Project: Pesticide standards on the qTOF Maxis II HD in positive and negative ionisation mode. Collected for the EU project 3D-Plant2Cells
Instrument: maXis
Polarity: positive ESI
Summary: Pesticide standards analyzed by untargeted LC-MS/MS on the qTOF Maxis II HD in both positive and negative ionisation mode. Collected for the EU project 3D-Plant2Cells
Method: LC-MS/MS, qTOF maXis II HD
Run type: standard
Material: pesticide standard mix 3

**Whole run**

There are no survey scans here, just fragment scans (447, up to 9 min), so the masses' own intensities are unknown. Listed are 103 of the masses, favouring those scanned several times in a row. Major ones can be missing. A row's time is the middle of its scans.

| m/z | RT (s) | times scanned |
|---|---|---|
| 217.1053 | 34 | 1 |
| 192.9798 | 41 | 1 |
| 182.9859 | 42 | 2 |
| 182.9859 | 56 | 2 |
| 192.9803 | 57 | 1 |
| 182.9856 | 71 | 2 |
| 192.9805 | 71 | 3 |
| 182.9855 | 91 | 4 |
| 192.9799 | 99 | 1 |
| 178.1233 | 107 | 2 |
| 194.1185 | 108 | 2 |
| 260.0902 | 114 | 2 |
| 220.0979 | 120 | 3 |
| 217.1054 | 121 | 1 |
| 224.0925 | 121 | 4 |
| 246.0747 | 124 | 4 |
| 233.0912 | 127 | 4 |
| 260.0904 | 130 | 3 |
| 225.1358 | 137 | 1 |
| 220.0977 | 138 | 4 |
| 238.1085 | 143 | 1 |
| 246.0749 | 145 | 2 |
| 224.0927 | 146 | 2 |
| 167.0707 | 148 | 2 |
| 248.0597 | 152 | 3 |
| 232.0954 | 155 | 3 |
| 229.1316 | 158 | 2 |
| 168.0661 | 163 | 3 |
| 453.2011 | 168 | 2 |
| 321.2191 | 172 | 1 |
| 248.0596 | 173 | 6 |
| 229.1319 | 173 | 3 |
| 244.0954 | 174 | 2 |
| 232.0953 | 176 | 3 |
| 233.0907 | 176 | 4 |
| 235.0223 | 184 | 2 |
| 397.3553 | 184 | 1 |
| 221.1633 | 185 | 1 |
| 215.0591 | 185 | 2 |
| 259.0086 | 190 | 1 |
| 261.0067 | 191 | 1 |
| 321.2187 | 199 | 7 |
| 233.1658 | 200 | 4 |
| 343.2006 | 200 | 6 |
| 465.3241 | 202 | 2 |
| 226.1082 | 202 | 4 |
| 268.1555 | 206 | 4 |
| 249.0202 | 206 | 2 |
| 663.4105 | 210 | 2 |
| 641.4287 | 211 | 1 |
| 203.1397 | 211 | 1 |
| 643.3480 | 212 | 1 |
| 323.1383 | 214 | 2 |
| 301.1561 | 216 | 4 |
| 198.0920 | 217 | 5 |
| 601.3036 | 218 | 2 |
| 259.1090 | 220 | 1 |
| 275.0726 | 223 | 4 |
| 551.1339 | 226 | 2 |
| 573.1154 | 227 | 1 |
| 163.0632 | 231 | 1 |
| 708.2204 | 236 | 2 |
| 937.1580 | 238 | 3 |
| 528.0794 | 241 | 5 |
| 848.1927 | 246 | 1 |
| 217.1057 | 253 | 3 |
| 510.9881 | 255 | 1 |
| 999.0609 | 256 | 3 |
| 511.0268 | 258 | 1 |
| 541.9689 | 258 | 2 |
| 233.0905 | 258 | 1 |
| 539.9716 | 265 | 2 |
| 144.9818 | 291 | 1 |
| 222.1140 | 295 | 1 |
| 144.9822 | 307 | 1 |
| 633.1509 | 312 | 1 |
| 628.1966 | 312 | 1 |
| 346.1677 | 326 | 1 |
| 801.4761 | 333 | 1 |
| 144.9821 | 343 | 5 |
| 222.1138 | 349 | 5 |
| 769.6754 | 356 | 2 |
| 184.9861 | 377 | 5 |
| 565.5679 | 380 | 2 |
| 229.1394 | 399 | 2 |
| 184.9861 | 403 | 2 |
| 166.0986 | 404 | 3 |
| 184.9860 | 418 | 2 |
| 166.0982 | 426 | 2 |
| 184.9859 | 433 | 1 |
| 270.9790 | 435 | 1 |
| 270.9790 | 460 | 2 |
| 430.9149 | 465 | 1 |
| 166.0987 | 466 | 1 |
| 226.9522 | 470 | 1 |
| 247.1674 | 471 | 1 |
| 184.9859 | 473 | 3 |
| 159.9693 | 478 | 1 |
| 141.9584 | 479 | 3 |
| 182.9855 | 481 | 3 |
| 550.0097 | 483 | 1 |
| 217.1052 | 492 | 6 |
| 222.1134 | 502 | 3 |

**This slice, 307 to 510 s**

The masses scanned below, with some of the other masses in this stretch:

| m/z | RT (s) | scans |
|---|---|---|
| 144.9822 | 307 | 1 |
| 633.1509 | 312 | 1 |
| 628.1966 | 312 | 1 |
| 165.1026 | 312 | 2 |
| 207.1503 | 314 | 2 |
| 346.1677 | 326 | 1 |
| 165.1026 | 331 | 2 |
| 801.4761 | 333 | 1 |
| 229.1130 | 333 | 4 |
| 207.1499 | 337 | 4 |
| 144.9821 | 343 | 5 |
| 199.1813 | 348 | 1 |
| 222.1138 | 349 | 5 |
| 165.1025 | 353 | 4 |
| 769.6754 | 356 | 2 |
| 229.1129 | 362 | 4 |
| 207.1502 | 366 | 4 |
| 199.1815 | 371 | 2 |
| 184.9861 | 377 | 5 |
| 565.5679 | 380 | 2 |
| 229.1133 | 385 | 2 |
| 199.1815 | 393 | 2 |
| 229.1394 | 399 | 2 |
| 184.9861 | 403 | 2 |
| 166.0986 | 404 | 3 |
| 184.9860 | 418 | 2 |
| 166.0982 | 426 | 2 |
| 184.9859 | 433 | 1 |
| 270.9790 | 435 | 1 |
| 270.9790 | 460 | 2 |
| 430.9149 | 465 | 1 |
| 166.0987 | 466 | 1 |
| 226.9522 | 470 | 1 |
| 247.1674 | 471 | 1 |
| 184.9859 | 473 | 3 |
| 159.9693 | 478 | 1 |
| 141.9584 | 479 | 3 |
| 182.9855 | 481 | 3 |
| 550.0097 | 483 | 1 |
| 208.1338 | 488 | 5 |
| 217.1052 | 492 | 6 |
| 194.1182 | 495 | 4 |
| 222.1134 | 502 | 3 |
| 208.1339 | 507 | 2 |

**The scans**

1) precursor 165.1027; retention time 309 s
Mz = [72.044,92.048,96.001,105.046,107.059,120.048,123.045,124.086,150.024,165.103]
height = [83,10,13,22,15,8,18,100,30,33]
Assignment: Best ion formula, uncertain: C9H13N2O+. The call may need more than this one scan.

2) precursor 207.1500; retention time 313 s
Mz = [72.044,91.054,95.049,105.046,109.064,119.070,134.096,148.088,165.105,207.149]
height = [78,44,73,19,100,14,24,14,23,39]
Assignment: Best ion formula, uncertain: C12H19N2O+. The call may need more than this one scan.
Annotated peaks: 72.044: C3H6NO+ (loss of C9H13N); 91.054: C7H7+ (loss of C5H12N2O); 95.049: C6H7O+ (loss of C6H12N2); 105.046: C6H5N2+ (loss of C6H14O); 148.088: C10H12O+•; 207.149: C12H19N2O+ (precursor)

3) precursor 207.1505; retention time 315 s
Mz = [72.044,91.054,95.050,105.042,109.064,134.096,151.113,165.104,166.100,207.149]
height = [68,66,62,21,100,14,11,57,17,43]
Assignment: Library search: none. Formula: undetermined. Small ions: 95.050 C6H7O+, 91.054 C7H7+. Often a marker: 91.054 (benzyl or tropylium); isomers are possible.

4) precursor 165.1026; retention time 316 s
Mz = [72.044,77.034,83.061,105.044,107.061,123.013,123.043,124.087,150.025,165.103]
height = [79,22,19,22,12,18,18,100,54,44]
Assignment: Best ion formula, uncertain: C9H13N2O+.

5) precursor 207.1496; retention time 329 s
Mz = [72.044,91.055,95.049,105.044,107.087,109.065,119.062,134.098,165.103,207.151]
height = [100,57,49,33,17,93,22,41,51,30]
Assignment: Isoproturon, CC(C)c1ccc(NC(=O)N(C)C)cc1 or a close isomer (C12H18N2O, [M+H]+). Class: Benzene and substituted derivatives.
Possible structures for C12H18N2O [M+H]+ (probability): 0.49 Isoproturon, CC(C)c1ccc(NC(=O)N(C)C)cc1; 0.51 something else
Annotated peaks: 72.044: C3H6NO+ (loss of C9H13N); 91.055: C7H7+ (loss of C5H12N2O); 95.049: C6H7O+ (loss of C6H12N2); 107.087: C8H11+ (loss of C4H8N2O); 109.065: C7H9O+ (loss of C5H10N2); 165.103: C9H13N2O+ (loss of C3H6); 207.151: C12H19N2O+ (precursor)

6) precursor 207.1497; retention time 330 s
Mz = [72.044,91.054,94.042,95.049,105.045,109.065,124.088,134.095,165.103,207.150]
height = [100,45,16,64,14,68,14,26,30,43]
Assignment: Isoproturon, CC(C)c1ccc(NC(=O)N(C)C)cc1 or a close isomer (C12H18N2O, [M+H]+). Class: Benzene and substituted derivatives.
Possible structures for C12H18N2O [M+H]+ (probability): 0.48 Isoproturon, CC(C)c1ccc(NC(=O)N(C)C)cc1; 0.52 something else
Annotated peaks: 72.044: C3H6NO+ (loss of C9H13N); 91.054: C7H7+ (loss of C5H12N2O); 94.042: C6H6O+•; 95.049: C6H7O+ (loss of C6H12N2); 105.045: C6H5N2+ (loss of C6H14O); 109.065: C7H9O+ (loss of C5H10N2); 165.103: C9H13N2O+ (loss of C3H6); 207.150: C12H19N2O+ (precursor)

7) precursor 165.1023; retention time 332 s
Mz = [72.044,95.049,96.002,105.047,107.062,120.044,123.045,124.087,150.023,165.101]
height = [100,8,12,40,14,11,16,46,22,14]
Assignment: Ion formula C9H13N2O+; adduct and structure open. Possibly formed in the source.

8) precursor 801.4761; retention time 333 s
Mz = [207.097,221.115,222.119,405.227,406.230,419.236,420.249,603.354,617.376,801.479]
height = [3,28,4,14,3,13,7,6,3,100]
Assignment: Tentative: Trinactin (C43H70O12, [M+Na]+), CCC1CC2CCC(O2)C(C)C(=O)OC(CC)CC2CCC(O2)C(C)C(=O)OC(CC)CC2CCC(O2)C(C)C(=O)OC(C)CC2CCC(O2)C(C)C(=O)O1, or a close isomer. Class: Macrolides and analogues.
Annotated peaks: 221.115: C11H18NaO3+; 420.249: C22H37NaO6+•; 801.479: C43H70NaO12+ (precursor)

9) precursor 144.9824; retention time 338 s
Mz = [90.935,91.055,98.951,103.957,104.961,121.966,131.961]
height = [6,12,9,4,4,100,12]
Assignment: Likely inorganic or metal-containing ion.

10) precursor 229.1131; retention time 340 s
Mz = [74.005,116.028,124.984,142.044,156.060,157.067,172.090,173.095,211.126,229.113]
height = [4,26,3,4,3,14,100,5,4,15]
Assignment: [M+H]+, C9H16N4OS, C(=O)(NC)N(C)c1nnc(C(C)(C)C)s1, Tebuthiuron [level 2].
Annotated peaks: 116.028: C3H6N3S+ (loss of C6H11NO); 142.044: C5H8N3S+ (loss of C4H9NO); 172.090: C7H14N3S+ (loss of C2H3NO); 229.113: C9H17N4OS+ (precursor)

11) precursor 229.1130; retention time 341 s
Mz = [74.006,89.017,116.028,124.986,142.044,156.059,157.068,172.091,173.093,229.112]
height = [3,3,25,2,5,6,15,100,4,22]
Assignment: Tebuthiuron, C9H16N4OS, [M+H]+, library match (level 2). SMILES CNC(=O)N(C)c1nnc(C(C)(C)C)s1. Belongs to Organoheterocyclic compounds / Azoles.
Annotated peaks: 74.006: C2H4NS+ (loss of C7H13N3O); 89.017: C2H5N2S+ (loss of C7H12N2O); 116.028: C3H6N3S+ (loss of C6H11NO); 142.044: C5H8N3S+ (loss of C4H9NO); 156.059: C6H10N3S+ (loss of C3H7NO); 172.091: C7H14N3S+ (loss of C2H3NO); 229.112: C9H17N4OS+ (precursor)

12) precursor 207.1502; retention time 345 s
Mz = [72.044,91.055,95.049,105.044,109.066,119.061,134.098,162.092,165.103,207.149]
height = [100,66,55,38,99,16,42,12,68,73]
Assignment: Isoproturon, CC(C)c1ccc(NC(=O)N(C)C)cc1 or a close isomer (C12H18N2O, [M+H]+).
Possible structures for C12H18N2O [M+H]+ (probability): 0.49 Isoproturon, CC(C)c1ccc(NC(=O)N(C)C)cc1; 0.51 something else
Annotated peaks: 72.044: C3H6NO+ (loss of C9H13N); 91.055: C7H7+ (loss of C5H12N2O); 95.049: C6H7O+ (loss of C6H12N2); 105.044: C6H5N2+ (loss of C6H14O); 119.061: C7H7N2+ (loss of C5H12O); 162.092: C10H12NO+ (loss of C2H7N); 165.103: C9H13N2O+ (loss of C3H6); 207.149: C12H19N2O+ (precursor)

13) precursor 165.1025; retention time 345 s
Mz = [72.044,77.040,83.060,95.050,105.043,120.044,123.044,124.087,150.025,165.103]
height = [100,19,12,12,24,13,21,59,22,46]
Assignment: Ion formula C9H13N2O+; adduct and structure open. Class: Benzene and substituted derivatives. Possibly formed in the source.
Annotated peaks: 72.044: C3H6NO+ (loss of C6H7N); 77.040: C6H5+ (loss of C3H8N2O); 83.060: C4H7N2+ (loss of C5H6O); 95.050: C6H7O+ (loss of C3H6N2); 120.044: C7H6NO+ (loss of C2H7N); 165.103: C9H13N2O+ (precursor)

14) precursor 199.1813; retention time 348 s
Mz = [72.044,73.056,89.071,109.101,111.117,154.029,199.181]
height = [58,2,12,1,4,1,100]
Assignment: C11H23N2O+; most likely C11H22N2O as [M+H]+. No structure assigned. Class: Organic carbonic acids and derivatives.
Possible structures for C11H22N2O [M+H]+ (probability): 0.19 Cycluron, CN(C)C(=O)NC1CCCCCCC1; 0.81 something else
Annotated peaks: 72.044: C3H6NO+ (loss of C8H17N); 89.071: C3H9N2O+ (loss of C8H14); 111.117: C8H15+ (loss of C3H8N2O); 199.181: C11H23N2O+ (precursor)

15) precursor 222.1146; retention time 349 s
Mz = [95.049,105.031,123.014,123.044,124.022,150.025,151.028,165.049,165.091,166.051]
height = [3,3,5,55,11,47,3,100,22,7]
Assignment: Ion formula C12H16NO3+; adduct and structure open. Much of the strong signal is not assigned to this ion.

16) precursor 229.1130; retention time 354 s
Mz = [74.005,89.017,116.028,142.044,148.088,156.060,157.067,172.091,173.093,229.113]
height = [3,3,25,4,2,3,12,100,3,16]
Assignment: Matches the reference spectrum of Tebuthiuron. Formula C9H16N4OS, ion [M+H]+, structure CNC(=O)N(C)c1nnc(C(C)(C)C)s1.
Annotated peaks: 89.017: C2H5N2S+ (loss of C7H12N2O); 116.028: C3H6N3S+ (loss of C6H11NO); 142.044: C5H8N3S+ (loss of C4H9NO); 156.060: C6H10N3S+ (loss of C3H7NO); 172.091: C7H14N3S+ (loss of C2H3NO); 229.113: C9H17N4OS+ (precursor)

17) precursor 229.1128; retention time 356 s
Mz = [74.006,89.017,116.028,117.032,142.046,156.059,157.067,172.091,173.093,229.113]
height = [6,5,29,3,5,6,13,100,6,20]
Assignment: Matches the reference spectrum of Tebuthiuron. Formula C9H16N4OS, ion [M+H]+, structure CNC(=O)N(C)c1nnc(C(C)(C)C)s1.
Annotated peaks: 74.006: C2H4NS+ (loss of C7H13N3O); 89.017: C2H5N2S+ (loss of C7H12N2O); 116.028: C3H6N3S+ (loss of C6H11NO); 156.059: C6H10N3S+ (loss of C3H7NO); 172.091: C7H14N3S+ (loss of C2H3NO); 229.113: C9H17N4OS+ (precursor)

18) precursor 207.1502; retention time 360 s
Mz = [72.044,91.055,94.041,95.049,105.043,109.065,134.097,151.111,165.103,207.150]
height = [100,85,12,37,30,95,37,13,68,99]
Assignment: Isoproturon, CC(C)c1ccc(NC(=O)N(C)C)cc1 or a close isomer (C12H18N2O, [M+H]+). Class: Benzene and substituted derivatives.
Possible structures for C12H18N2O [M+H]+ (probability): 0.49 Isoproturon, CC(C)c1ccc(NC(=O)N(C)C)cc1; 0.51 something else
Annotated peaks: 72.044: C3H6NO+ (loss of C9H13N); 91.055: C7H7+ (loss of C5H12N2O); 94.041: C6H6O+•; 95.049: C6H7O+ (loss of C6H12N2); 109.065: C7H9O+ (loss of C5H10N2); 134.097: C9H12N+ (loss of C3H7NO); 165.103: C9H13N2O+ (loss of C3H6); 207.150: C12H19N2O+ (precursor)

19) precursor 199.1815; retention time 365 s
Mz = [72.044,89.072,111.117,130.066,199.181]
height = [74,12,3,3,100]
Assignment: C11H23N2O+; most likely C11H22N2O as [M+H]+. No structure assigned. Class: Organic carbonic acids and derivatives.
Possible structures for C11H22N2O [M+H]+ (probability): 0.19 Cycluron, CN(C)C(=O)NC1CCCCCCC1; 0.81 something else
Annotated peaks: 72.044: C3H6NO+ (loss of C8H17N); 89.072: C3H9N2O+ (loss of C8H14); 199.181: C11H23N2O+ (precursor)

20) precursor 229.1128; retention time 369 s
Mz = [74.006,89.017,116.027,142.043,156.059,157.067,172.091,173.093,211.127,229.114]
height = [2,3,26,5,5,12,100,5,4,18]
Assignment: Neutral formula C9H16N4OS ([M+H]+); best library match Tebuthiuron, SMILES CNC(=O)N(C)c1nnc(C(C)(C)C)s1. Compound class: Organoheterocyclic compounds > Azoles.
Annotated peaks: 74.006: C2H4NS+ (loss of C7H13N3O); 89.017: C2H5N2S+ (loss of C7H12N2O); 116.027: C3H6N3S+ (loss of C6H11NO); 142.043: C5H8N3S+ (loss of C4H9NO); 156.059: C6H10N3S+ (loss of C3H7NO); 172.091: C7H14N3S+ (loss of C2H3NO); 229.114: C9H17N4OS+ (precursor)

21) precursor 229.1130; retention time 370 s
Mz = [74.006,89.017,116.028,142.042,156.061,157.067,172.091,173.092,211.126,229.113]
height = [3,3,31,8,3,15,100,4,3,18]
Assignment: Putatively Tebuthiuron (C9H16N4OS, [M+H]+): CNC(=O)N(C)c1nnc(C(C)(C)C)s1.
Annotated peaks: 74.006: C2H4NS+ (loss of C7H13N3O); 89.017: C2H5N2S+ (loss of C7H12N2O); 116.028: C3H6N3S+ (loss of C6H11NO); 172.091: C7H14N3S+ (loss of C2H3NO); 229.113: C9H17N4OS+ (precursor)

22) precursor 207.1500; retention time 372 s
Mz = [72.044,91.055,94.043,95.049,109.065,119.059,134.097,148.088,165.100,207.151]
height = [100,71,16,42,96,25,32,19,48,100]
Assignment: Isoproturon, CC(C)c1ccc(NC(=O)N(C)C)cc1 or a close isomer (C12H18N2O, [M+H]+).
Possible structures for C12H18N2O [M+H]+ (probability): 0.49 Isoproturon, CC(C)c1ccc(NC(=O)N(C)C)cc1; 0.51 something else
Annotated peaks: 72.044: C3H6NO+ (loss of C9H13N); 91.055: C7H7+ (loss of C5H12N2O); 95.049: C6H7O+ (loss of C6H12N2); 109.065: C7H9O+ (loss of C5H10N2); 134.097: C9H12N+ (loss of C3H7NO); 148.088: C10H12O+•; 207.151: C12H19N2O+ (precursor)

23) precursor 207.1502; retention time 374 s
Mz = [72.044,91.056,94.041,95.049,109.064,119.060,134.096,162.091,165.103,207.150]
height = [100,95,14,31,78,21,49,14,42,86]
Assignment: Isoproturon, CC(C)c1ccc(NC(=O)N(C)C)cc1 or a close isomer (C12H18N2O, [M+H]+). Class: Benzene and substituted derivatives.
Possible structures for C12H18N2O [M+H]+ (probability): 0.49 Isoproturon, CC(C)c1ccc(NC(=O)N(C)C)cc1; 0.51 something else
Annotated peaks: 72.044: C3H6NO+ (loss of C9H13N); 94.041: C6H6O+•; 95.049: C6H7O+ (loss of C6H12N2); 109.064: C7H9O+ (loss of C5H10N2); 119.060: C7H7N2+ (loss of C5H12O); 134.096: C9H12N+ (loss of C3H7NO); 162.091: C10H12NO+ (loss of C2H7N); 165.103: C9H13N2O+ (loss of C3H6); 207.150: C12H19N2O+ (precursor)

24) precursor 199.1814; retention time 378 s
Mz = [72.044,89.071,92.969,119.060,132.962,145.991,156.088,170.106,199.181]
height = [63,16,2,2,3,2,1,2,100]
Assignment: C11H23N2O+; most likely C11H22N2O as [M+H]+. No structure assigned. Class: Organic carbonic acids and derivatives.
Possible structures for C11H22N2O [M+H]+ (probability): 0.18 Cycluron, CN(C)C(=O)NC1CCCCCCC1; 0.82 something else
Annotated peaks: 72.044: C3H6NO+ (loss of C8H17N); 89.071: C3H9N2O+ (loss of C8H14); 199.181: C11H23N2O+ (precursor)

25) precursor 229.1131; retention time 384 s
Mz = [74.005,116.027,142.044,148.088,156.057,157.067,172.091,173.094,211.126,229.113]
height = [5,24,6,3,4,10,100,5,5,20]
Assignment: C9H16N4OS, seen as [M+H]+. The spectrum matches Tebuthiuron, CNC(=O)N(C)c1nnc(C(C)(C)C)s1 (MSI level 2).
Annotated peaks: 116.027: C3H6N3S+ (loss of C6H11NO); 142.044: C5H8N3S+ (loss of C4H9NO); 172.091: C7H14N3S+ (loss of C2H3NO); 229.113: C9H17N4OS+ (precursor)

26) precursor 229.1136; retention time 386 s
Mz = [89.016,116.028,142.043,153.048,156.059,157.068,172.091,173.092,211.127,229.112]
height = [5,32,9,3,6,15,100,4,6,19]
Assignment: Putatively Tebuthiuron (C9H16N4OS, [M+H]+): CNC(=O)N(C)c1nnc(C(C)(C)C)s1.
Annotated peaks: 116.028: C3H6N3S+ (loss of C6H11NO); 142.043: C5H8N3S+ (loss of C4H9NO); 156.059: C6H10N3S+ (loss of C3H7NO); 172.091: C7H14N3S+ (loss of C2H3NO); 229.112: C9H17N4OS+ (precursor)

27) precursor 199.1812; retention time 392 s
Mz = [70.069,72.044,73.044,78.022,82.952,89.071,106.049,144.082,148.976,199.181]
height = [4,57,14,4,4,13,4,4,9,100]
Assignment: Tentatively Cycluron, CN(C)C(=O)NC1CCCCCCC1 (C11H22N2O, [M+H]+). Class: Organic carbonic acids and derivatives.
Possible structures for C11H22N2O [M+H]+ (probability): 0.70 Cycluron, CN(C)C(=O)NC1CCCCCCC1; 0.30 something else
Annotated peaks: 72.044: C3H6NO+ (loss of C8H17N); 89.071: C3H9N2O+ (loss of C8H14); 199.181: C11H23N2O+ (precursor)

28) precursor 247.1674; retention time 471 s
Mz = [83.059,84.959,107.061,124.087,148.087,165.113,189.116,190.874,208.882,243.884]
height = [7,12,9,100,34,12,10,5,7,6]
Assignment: Best ion formula, uncertain: C12H19N6+. The call may need more than this one scan.
Annotated peaks: 107.061: C6H7N2+ (loss of C6H12N4); 124.087: C6H10N3+ (loss of C6H9N3); 148.087: C8H10N3+ (loss of C4H9N3)

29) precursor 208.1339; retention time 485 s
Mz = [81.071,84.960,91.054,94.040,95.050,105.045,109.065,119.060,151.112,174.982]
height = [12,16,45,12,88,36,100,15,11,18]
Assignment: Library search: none. Ranked ion formulas (unconfirmed): C12H18NO2+, score 0.30. Small ions: 151.112 C10H15O+, 109.065 C7H9O+, 95.050 C6H7O+, 91.054 C7H7+. Often a marker: 91.054 (benzyl or tropylium); isomers are possible.

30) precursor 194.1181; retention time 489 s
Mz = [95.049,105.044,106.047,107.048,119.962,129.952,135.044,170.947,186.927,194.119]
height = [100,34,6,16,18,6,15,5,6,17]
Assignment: Ion formula C11H16NO2+; adduct and structure open.
Annotated peaks: 95.049: C6H7O+ (loss of C5H9NO); 135.044: C8H7O2+ (loss of C3H9N); 194.119: C11H16NO2+ (precursor)

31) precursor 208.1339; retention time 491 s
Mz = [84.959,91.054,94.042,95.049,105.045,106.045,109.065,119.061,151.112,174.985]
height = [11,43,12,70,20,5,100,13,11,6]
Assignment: Ion formula C12H18NO2+; adduct and structure open. Class: Benzene and substituted derivatives.
Annotated peaks: 91.054: C7H7+ (loss of C5H11NO2); 94.042: C6H6O+•; 95.049: C6H7O+ (loss of C6H11NO); 109.065: C7H9O+ (loss of C5H9NO); 151.112: C10H15O+ (loss of C2H3NO)

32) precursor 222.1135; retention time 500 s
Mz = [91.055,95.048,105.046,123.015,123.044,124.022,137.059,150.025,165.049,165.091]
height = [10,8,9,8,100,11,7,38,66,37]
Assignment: Ion formula C12H16NO3+; adduct and structure open. Class: Coumarans.
Annotated peaks: 91.055: C7H7+ (loss of C5H9NO3); 123.044: C7H7O2+ (loss of C5H9NO); 137.059: C8H9O2+ (loss of C4H7NO); 165.091: C10H13O2+ (loss of C2H3NO)

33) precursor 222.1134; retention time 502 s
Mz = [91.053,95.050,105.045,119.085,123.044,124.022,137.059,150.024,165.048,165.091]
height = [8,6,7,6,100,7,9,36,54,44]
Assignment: Ion formula C12H16NO3+; adduct and structure open. Class: Coumarans.
Annotated peaks: 95.050: C6H7O+ (loss of C6H9NO2); 119.085: C9H11+ (loss of C3H5NO3); 123.044: C7H7O2+ (loss of C5H9NO); 137.059: C8H9O2+ (loss of C4H7NO); 165.091: C10H13O2+ (loss of C2H3NO)

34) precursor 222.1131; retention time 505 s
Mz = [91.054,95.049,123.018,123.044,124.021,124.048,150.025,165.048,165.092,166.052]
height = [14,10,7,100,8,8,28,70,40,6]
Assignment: Ion formula C12H16NO3+; adduct and structure open. Class: Coumarans.
Annotated peaks: 91.054: C7H7+ (loss of C5H9NO3); 95.049: C6H7O+ (loss of C6H9NO2); 123.044: C7H7O2+ (loss of C5H9NO); 165.092: C10H13O2+ (loss of C2H3NO)

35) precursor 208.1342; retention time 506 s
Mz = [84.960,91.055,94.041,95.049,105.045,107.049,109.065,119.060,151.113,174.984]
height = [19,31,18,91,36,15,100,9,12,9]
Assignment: Ion formula C12H18NO2+; adduct and structure open.
Annotated peaks: 91.055: C7H7+ (loss of C5H11NO2); 94.041: C6H6O+•; 95.049: C6H7O+ (loss of C6H11NO); 107.049: C7H7O+ (loss of C5H11NO); 109.065: C7H9O+ (loss of C5H9NO); 151.113: C10H15O+ (loss of C2H3NO)

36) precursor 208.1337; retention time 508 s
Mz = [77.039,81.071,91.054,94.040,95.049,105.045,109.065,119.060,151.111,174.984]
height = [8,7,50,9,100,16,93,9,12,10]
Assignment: Ion formula C12H18NO2+; adduct and structure open. Class: Benzene and substituted derivatives.
Annotated peaks: 77.039: C6H5+ (loss of C6H13NO2); 81.071: C6H9+ (loss of C6H9NO2); 91.054: C7H7+ (loss of C5H11NO2); 95.049: C6H7O+ (loss of C6H11NO); 109.065: C7H9O+ (loss of C5H9NO)

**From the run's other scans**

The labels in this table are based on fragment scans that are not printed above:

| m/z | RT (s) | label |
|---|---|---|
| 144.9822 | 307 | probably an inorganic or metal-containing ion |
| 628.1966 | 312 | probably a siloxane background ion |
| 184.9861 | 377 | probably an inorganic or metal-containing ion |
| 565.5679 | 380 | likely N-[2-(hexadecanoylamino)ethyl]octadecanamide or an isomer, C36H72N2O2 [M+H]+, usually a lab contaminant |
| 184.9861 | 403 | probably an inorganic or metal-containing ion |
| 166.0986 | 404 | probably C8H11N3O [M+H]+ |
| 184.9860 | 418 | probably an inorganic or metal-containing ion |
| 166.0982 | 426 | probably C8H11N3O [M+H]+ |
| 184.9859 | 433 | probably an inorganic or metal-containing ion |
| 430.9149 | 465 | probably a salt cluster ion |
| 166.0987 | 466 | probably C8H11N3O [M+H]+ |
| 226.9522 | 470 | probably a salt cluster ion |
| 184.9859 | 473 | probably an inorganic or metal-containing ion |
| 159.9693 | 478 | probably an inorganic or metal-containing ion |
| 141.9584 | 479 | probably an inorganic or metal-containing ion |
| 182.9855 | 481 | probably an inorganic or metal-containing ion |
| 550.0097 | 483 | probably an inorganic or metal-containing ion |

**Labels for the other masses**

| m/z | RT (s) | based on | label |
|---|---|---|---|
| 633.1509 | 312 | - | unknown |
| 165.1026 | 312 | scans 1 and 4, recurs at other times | tentatively C9H13N2O+ (perhaps background, or a peak's tail) |
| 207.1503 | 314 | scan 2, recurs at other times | tentatively C12H19N2O+ (perhaps background, or a peak's tail) |
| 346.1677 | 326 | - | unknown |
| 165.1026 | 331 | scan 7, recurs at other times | probably C9H13N2O+ (perhaps background, or a peak's tail) |
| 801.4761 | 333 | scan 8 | tentatively Trinactin or an isomer, C43H70O12 [M+Na]+ |
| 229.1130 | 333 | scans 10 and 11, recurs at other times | putatively Tebuthiuron, C9H16N4OS [M+H]+ (perhaps background, or a peak's tail) |
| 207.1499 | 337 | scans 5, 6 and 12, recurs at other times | Isoproturon or an isomer, C12H18N2O [M+H]+ (perhaps background, or a peak's tail) |
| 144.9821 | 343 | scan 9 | probably an inorganic or metal-containing ion |
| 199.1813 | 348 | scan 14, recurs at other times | probably C11H22N2O [M+H]+ (perhaps background, or a peak's tail) |
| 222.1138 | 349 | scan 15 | probably C12H16NO3+ (the spectrum may be mixed) |
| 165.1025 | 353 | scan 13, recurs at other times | C9H13N2O+ (perhaps background, or a peak's tail) |
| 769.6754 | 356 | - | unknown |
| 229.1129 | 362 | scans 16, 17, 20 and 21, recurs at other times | putatively Tebuthiuron, C9H16N4OS [M+H]+ (perhaps background, or a peak's tail) |
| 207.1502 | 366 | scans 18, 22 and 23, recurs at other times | Isoproturon or an isomer, C12H18N2O [M+H]+ (perhaps background, or a peak's tail) |
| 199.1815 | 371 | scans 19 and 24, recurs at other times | probably C11H22N2O [M+H]+ (perhaps background, or a peak's tail) |
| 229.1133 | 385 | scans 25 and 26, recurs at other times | putatively Tebuthiuron, C9H16N4OS [M+H]+ (perhaps background, or a peak's tail) |
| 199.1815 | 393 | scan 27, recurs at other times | tentatively Cycluron, C11H22N2O [M+H]+ (perhaps background, or a peak's tail) |
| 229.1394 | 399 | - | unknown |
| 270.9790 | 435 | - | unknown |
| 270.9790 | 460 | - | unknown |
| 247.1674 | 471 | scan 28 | tentatively C12H19N6+ |
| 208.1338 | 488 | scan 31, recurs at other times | C12H18NO2+ (perhaps background, or a peak's tail) |
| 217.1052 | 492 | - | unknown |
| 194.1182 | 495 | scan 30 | C11H16NO2+ |
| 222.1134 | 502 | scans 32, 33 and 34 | C12H16NO3+ |
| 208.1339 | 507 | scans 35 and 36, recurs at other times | C12H18NO2+ (perhaps background, or a peak's tail) |